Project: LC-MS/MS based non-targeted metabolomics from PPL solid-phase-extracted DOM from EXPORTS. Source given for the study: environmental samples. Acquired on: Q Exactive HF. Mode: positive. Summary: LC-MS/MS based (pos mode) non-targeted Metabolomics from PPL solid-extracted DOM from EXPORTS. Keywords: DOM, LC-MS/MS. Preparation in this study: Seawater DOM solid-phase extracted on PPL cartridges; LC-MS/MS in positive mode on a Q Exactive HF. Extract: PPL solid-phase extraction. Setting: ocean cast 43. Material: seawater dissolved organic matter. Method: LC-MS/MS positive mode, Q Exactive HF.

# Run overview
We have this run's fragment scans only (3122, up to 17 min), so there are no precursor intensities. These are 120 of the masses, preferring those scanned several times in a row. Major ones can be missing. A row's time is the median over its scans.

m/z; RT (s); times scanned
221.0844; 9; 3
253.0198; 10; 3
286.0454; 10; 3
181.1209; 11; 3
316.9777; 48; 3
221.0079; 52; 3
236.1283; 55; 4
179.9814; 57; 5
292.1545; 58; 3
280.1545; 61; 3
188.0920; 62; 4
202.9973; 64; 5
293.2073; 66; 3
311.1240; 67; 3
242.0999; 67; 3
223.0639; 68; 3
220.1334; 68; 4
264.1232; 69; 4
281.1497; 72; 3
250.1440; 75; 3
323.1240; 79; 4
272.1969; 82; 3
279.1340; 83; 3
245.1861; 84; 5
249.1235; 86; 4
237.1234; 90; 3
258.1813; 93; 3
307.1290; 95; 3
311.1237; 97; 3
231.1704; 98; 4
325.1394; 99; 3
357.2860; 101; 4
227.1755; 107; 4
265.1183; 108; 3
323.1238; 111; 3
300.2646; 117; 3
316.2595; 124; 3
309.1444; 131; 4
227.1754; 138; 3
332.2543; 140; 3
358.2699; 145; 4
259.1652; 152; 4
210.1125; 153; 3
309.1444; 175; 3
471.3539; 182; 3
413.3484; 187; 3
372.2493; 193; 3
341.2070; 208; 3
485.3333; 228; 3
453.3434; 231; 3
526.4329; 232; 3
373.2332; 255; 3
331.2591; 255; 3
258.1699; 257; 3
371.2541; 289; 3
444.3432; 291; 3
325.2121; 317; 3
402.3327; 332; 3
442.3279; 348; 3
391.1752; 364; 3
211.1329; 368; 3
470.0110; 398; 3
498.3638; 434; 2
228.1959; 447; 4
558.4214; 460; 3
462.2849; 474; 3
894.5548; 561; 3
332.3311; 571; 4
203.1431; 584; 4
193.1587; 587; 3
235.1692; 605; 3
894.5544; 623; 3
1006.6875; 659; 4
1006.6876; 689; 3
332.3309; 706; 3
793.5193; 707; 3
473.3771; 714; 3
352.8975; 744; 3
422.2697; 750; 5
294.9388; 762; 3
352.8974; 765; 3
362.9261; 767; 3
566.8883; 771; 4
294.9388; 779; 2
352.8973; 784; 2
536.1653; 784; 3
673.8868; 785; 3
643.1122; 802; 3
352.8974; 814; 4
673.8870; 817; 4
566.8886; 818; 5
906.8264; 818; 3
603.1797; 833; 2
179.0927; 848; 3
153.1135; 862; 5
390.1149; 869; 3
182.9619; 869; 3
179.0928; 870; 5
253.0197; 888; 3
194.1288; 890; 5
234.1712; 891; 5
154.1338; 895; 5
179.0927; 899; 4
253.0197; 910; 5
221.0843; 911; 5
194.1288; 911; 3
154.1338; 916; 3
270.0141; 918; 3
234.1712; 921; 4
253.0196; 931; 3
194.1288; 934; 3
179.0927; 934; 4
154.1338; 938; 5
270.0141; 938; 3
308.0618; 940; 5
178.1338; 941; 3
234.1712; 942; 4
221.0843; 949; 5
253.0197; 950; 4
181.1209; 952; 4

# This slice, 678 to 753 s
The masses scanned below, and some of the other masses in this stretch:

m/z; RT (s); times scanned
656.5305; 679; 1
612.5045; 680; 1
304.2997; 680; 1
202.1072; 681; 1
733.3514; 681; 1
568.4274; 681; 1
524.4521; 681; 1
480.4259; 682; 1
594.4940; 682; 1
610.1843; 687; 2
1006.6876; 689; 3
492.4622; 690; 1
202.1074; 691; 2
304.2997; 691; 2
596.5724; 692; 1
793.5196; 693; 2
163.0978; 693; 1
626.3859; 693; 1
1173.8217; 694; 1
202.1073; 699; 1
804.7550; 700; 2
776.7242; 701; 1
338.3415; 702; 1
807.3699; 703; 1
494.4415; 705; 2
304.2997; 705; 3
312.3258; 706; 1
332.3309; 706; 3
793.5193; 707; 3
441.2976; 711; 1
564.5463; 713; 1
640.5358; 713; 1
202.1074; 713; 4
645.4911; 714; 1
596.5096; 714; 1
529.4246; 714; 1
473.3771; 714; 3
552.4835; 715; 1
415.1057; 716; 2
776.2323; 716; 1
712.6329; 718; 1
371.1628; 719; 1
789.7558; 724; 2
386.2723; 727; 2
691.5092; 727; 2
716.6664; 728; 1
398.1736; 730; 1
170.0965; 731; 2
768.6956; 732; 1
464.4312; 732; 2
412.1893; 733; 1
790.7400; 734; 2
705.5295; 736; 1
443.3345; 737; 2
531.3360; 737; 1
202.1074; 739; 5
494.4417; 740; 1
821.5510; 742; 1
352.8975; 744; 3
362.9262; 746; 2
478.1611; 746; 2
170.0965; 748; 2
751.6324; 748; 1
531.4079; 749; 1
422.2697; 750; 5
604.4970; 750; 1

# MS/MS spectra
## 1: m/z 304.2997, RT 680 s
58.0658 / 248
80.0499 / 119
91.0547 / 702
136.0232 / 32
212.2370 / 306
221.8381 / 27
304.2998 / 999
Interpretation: Benzododecinium, CCCCCCCCCCCC[N+](C)(C)Cc1ccccc1 or a close isomer (C21H38N, [M]+).
Peaks: 304.2998 = C21H38N+ (precursor); 212.2370 = C14H30N+ loss of C7H8; 91.0547 = C7H7+; 80.0499 = C5H6N+; 58.0658 = C3H8N+

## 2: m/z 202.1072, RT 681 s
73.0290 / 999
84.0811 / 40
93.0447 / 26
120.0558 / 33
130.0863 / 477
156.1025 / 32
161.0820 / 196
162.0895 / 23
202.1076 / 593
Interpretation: Ion formula C9H16NO4+; adduct and structure open.
Peaks: 202.1076 = C9H16NO4+ (precursor); 161.0820 = C7H13O4+ loss of C2H3N; 130.0863 = C6H12NO2+ loss of C3H4O2; 84.0811 = C5H10N+ loss of C4H6O4; 73.0290 = C3H5O2+ loss of C6H11NO2

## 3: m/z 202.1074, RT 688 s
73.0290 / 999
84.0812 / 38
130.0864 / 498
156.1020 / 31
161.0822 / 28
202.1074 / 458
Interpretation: Ion formula C9H16NO4+; adduct and structure open.
Peaks: 202.1074 = C9H16NO4+ (precursor); 130.0864 = C6H12NO2+ loss of C3H4O2; 73.0290 = C3H5O2+ loss of C6H11NO2

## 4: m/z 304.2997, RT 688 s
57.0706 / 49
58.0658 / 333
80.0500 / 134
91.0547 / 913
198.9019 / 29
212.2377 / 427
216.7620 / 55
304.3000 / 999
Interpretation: Benzododecinium, CCCCCCCCCCCC[N+](C)(C)Cc1ccccc1 or a close isomer (C21H38N, [M]+).
Peaks: 304.3000 = C21H38N+ (precursor); 212.2377 = C14H30N+ loss of C7H8; 91.0547 = C7H7+; 80.0500 = C5H6N+; 58.0658 = C3H8N+; 57.0706 = C4H9+

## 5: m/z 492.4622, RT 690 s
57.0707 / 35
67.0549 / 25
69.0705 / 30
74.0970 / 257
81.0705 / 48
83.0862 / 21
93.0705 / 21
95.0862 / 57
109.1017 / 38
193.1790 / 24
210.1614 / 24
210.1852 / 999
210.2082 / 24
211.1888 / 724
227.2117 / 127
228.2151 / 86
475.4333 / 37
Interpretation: By mass alone: 95.0862 C7H11+, 74.0970 C4H12N+.

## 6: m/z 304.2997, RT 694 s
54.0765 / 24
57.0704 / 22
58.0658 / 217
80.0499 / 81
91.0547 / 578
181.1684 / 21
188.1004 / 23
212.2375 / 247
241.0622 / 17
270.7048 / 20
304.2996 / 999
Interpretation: Benzododecinium, CCCCCCCCCCCC[N+](C)(C)Cc1ccccc1 or a close isomer (C21H38N, [M]+). Class: Benzene and substituted derivatives.
Peaks: 304.2996 = C21H38N+ (precursor); 212.2375 = C14H30N+ loss of C7H8; 91.0547 = C7H7+; 80.0499 = C5H6N+; 58.0658 = C3H8N+

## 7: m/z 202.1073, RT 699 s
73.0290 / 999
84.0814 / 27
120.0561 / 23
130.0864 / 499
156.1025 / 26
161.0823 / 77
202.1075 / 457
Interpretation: Ion formula C9H16NO4+; adduct and structure open. Class: Carboxylic acids and derivatives.
Peaks: 202.1075 = C9H16NO4+ (precursor); 161.0823 = C7H13O4+ loss of C2H3N; 130.0864 = C6H12NO2+ loss of C3H4O2; 73.0290 = C3H5O2+ loss of C6H11NO2

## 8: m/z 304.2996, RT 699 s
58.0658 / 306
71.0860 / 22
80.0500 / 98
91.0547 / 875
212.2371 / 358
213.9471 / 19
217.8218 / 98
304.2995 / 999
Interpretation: Benzododecinium, CCCCCCCCCCCC[N+](C)(C)Cc1ccccc1 or a close isomer (C21H38N, [M]+). Class: Benzene and substituted derivatives.
Peaks: 304.2995 = C21H38N+ (precursor); 212.2371 = C14H30N+ loss of C7H8; 91.0547 = C7H7+; 80.0500 = C5H6N+; 58.0658 = C3H8N+

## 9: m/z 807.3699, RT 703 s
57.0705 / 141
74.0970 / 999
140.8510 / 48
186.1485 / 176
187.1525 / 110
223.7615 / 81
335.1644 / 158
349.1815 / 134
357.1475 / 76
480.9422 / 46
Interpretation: By mass alone: 74.0970 C4H12N+, 57.0705 C4H9+.

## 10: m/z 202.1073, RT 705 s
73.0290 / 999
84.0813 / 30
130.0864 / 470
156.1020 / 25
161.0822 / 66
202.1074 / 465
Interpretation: Ion formula C9H16NO4+; adduct and structure open.
Peaks: 202.1074 = C9H16NO4+ (precursor); 161.0822 = C7H13O4+ loss of C2H3N; 130.0864 = C6H12NO2+ loss of C3H4O2; 73.0290 = C3H5O2+ loss of C6H11NO2

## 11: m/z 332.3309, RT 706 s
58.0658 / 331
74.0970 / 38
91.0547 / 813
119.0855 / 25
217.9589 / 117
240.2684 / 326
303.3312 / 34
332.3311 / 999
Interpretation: Benzyl-dimethyl-tetradecylammonium, CCCCCCCCCCCCCC[N+](C)(C)Cc1ccccc1 or a close isomer (C23H42N, [M]+).
Peaks: 332.3311 = C23H42N+ (precursor); 91.0547 = C7H7+; 74.0970 = C4H12N+; 58.0658 = C3H8N+

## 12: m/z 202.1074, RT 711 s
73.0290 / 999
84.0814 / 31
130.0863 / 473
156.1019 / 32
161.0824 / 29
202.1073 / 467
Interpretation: Ion formula C9H16NO4+; adduct and structure open.
Peaks: 202.1073 = C9H16NO4+ (precursor); 130.0863 = C6H12NO2+ loss of C3H4O2; 73.0290 = C3H5O2+ loss of C6H11NO2

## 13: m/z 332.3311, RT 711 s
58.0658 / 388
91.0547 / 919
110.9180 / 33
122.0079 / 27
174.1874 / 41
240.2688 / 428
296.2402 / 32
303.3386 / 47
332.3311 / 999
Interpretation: Benzyl-dimethyl-tetradecylammonium, CCCCCCCCCCCCCC[N+](C)(C)Cc1ccccc1 or a close isomer (C23H42N, [M]+).
Peaks: 332.3311 = C23H42N+ (precursor); 240.2688 = C16H34N+ loss of C7H8; 91.0547 = C7H7+; 58.0658 = C3H8N+

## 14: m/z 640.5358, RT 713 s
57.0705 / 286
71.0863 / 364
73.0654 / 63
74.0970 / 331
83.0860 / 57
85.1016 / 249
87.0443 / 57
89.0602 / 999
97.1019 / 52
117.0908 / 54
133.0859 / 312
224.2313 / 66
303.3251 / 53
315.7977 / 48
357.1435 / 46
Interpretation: Ion formula C34H74NO9+; adduct and structure open.
Peaks: 117.0908 = C6H13O2+; 97.1019 = C7H13+; 87.0443 = C4H7O2+; 85.1016 = C6H13+; 83.0860 = C6H11+; 73.0654 = C4H9O+; 71.0863 = C5H11+; 57.0705 = C4H9+

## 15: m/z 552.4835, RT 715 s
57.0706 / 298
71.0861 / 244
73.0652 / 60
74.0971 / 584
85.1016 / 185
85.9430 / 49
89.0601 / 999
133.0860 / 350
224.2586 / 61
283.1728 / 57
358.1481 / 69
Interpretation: Ion formula C30H66NO7+; adduct and structure open.
Peaks: 85.1016 = C6H13+; 73.0652 = C4H9O+; 71.0861 = C5H11+; 57.0706 = C4H9+

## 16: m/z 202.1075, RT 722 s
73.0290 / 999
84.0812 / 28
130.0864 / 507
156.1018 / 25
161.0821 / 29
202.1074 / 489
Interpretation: Ion formula C9H16NO4+; adduct and structure open.
Peaks: 202.1074 = C9H16NO4+ (precursor); 130.0864 = C6H12NO2+ loss of C3H4O2; 73.0290 = C3H5O2+ loss of C6H11NO2

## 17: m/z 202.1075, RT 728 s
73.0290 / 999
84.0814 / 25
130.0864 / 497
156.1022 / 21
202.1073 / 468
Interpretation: Ion formula C9H16NO4+; adduct and structure open. Class: Carboxylic acids and derivatives.
Peaks: 202.1073 = C9H16NO4+ (precursor); 130.0864 = C6H12NO2+ loss of C3H4O2; 73.0290 = C3H5O2+ loss of C6H11NO2

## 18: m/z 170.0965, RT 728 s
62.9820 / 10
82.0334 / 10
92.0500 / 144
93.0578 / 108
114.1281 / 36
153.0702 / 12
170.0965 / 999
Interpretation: Ion formula C12H12N+; adduct and structure open. Class: Benzene and substituted derivatives.
Peaks: 170.0965 = C12H12N+ (precursor); 153.0702 = C12H9+ loss of NH3; 93.0578 = C6H7N+•; 92.0500 = C6H6N+ loss of C6H6

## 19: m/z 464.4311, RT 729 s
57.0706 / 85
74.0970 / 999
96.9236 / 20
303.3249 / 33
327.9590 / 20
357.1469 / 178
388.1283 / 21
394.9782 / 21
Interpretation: Tentative composition C26H58NO5+. This ion alone may not settle the call.
Peaks: 57.0706 = C4H9+

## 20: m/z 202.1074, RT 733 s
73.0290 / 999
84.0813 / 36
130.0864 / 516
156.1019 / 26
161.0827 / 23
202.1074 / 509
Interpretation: Ion formula C9H16NO4+; adduct and structure open. Class: Carboxylic acids and derivatives.
Peaks: 202.1074 = C9H16NO4+ (precursor); 130.0864 = C6H12NO2+ loss of C3H4O2; 73.0290 = C3H5O2+ loss of C6H11NO2

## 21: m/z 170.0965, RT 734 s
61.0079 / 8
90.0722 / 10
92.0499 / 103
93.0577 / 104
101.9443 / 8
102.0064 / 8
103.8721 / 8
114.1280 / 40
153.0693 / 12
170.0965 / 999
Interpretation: Ion formula C12H12N+; adduct and structure open.
Peaks: 170.0965 = C12H12N+ (precursor); 93.0577 = C6H7N+•; 92.0499 = C6H6N+ loss of C6H6

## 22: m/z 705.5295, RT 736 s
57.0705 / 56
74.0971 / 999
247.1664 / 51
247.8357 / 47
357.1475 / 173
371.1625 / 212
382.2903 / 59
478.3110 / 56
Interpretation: By mass alone: 74.0971 C4H12N+, 57.0705 C4H9+.

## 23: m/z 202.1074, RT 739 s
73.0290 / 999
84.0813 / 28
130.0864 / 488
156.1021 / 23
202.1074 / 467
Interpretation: Ion formula C9H16NO4+; adduct and structure open. Class: Carboxylic acids and derivatives.
Peaks: 202.1074 = C9H16NO4+ (precursor); 130.0864 = C6H12NO2+ loss of C3H4O2; 73.0290 = C3H5O2+ loss of C6H11NO2

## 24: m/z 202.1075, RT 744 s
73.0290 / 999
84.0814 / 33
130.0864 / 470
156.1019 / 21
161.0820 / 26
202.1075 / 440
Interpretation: Ion formula C9H16NO4+; adduct and structure open.
Peaks: 202.1075 = C9H16NO4+ (precursor); 130.0864 = C6H12NO2+ loss of C3H4O2; 73.0290 = C3H5O2+ loss of C6H11NO2

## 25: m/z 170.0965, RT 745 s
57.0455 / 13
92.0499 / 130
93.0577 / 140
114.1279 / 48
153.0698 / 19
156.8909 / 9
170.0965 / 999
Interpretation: Ion formula C12H12N+; adduct and structure open.
Peaks: 170.0965 = C12H12N+ (precursor); 153.0698 = C12H9+ loss of NH3; 93.0577 = C6H7N+•; 92.0499 = C6H6N+ loss of C6H6

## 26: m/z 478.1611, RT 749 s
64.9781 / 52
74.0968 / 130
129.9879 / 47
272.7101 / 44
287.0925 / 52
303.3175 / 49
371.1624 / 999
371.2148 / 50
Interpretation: Formula candidates: C25H24N3O7+, score 0.29. By mass alone: 74.0968 C4H12N+.

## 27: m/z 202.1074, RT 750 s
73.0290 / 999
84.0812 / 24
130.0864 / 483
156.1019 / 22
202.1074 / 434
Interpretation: Ion formula C9H16NO4+; adduct and structure open.
Peaks: 202.1074 = C9H16NO4+ (precursor); 130.0864 = C6H12NO2+ loss of C3H4O2; 73.0290 = C3H5O2+ loss of C6H11NO2

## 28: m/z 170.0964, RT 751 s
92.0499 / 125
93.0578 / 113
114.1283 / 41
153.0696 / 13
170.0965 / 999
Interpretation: Ion formula C12H12N+; adduct and structure open.
Peaks: 170.0965 = C12H12N+ (precursor); 153.0696 = C12H9+ loss of NH3; 93.0578 = C6H7N+•; 92.0499 = C6H6N+ loss of C6H6

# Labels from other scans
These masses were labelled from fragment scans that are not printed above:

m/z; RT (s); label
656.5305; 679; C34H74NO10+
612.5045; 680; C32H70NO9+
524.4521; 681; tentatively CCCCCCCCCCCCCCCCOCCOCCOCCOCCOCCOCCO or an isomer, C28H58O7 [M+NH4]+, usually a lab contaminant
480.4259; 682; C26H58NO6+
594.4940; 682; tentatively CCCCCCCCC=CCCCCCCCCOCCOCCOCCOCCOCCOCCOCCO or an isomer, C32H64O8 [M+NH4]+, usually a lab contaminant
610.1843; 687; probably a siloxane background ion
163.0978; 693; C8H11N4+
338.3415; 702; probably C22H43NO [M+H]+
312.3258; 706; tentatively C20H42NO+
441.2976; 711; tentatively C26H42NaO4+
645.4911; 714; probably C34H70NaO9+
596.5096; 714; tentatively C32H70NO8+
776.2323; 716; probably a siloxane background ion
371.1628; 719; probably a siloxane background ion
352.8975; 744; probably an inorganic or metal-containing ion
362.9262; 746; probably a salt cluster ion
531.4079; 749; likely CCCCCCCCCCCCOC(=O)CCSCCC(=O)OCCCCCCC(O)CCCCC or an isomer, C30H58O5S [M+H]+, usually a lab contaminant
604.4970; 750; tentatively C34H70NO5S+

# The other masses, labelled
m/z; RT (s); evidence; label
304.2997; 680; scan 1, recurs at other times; Benzododecinium or an isomer, C21H38N [M]+, usually a lab contaminant (perhaps background, or a peak's tail)
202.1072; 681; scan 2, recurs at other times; C9H16NO4+ (perhaps background, or a peak's tail)
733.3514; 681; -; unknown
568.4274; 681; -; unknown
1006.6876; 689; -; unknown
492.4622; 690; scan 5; unknown
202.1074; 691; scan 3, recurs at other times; C9H16NO4+ (perhaps background, or a peak's tail)
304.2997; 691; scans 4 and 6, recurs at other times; Benzododecinium or an isomer, C21H38N [M]+, usually a lab contaminant (perhaps background, or a peak's tail)
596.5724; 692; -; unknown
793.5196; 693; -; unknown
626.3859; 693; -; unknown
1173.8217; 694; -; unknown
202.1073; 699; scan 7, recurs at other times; C9H16NO4+ (perhaps background, or a peak's tail)
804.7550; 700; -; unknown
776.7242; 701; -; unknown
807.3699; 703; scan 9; unknown
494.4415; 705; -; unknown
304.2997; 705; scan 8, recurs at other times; Benzododecinium or an isomer, C21H38N [M]+, usually a lab contaminant (perhaps background, or a peak's tail)
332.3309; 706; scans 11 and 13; Benzyl-dimethyl-tetradecylammonium or an isomer, C23H42N [M]+, usually a lab contaminant
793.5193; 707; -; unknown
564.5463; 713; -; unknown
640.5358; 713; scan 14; C34H74NO9+
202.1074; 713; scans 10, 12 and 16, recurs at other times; C9H16NO4+ (perhaps background, or a peak's tail)
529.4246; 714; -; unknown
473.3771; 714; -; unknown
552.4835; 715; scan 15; C30H66NO7+
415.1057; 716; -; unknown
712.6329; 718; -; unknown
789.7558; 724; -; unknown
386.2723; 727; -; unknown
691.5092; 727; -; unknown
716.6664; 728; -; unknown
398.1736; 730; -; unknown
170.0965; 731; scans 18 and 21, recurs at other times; C12H12N+ (perhaps background, or a peak's tail)
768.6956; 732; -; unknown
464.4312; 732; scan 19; tentatively C26H58NO5+
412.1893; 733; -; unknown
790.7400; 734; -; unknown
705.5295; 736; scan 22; unknown
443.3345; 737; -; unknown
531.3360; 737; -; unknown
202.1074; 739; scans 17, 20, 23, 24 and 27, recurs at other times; C9H16NO4+ (perhaps background, or a peak's tail)
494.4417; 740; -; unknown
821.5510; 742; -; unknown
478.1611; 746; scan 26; unknown
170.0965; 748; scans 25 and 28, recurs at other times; C12H12N+ (perhaps background, or a peak's tail)
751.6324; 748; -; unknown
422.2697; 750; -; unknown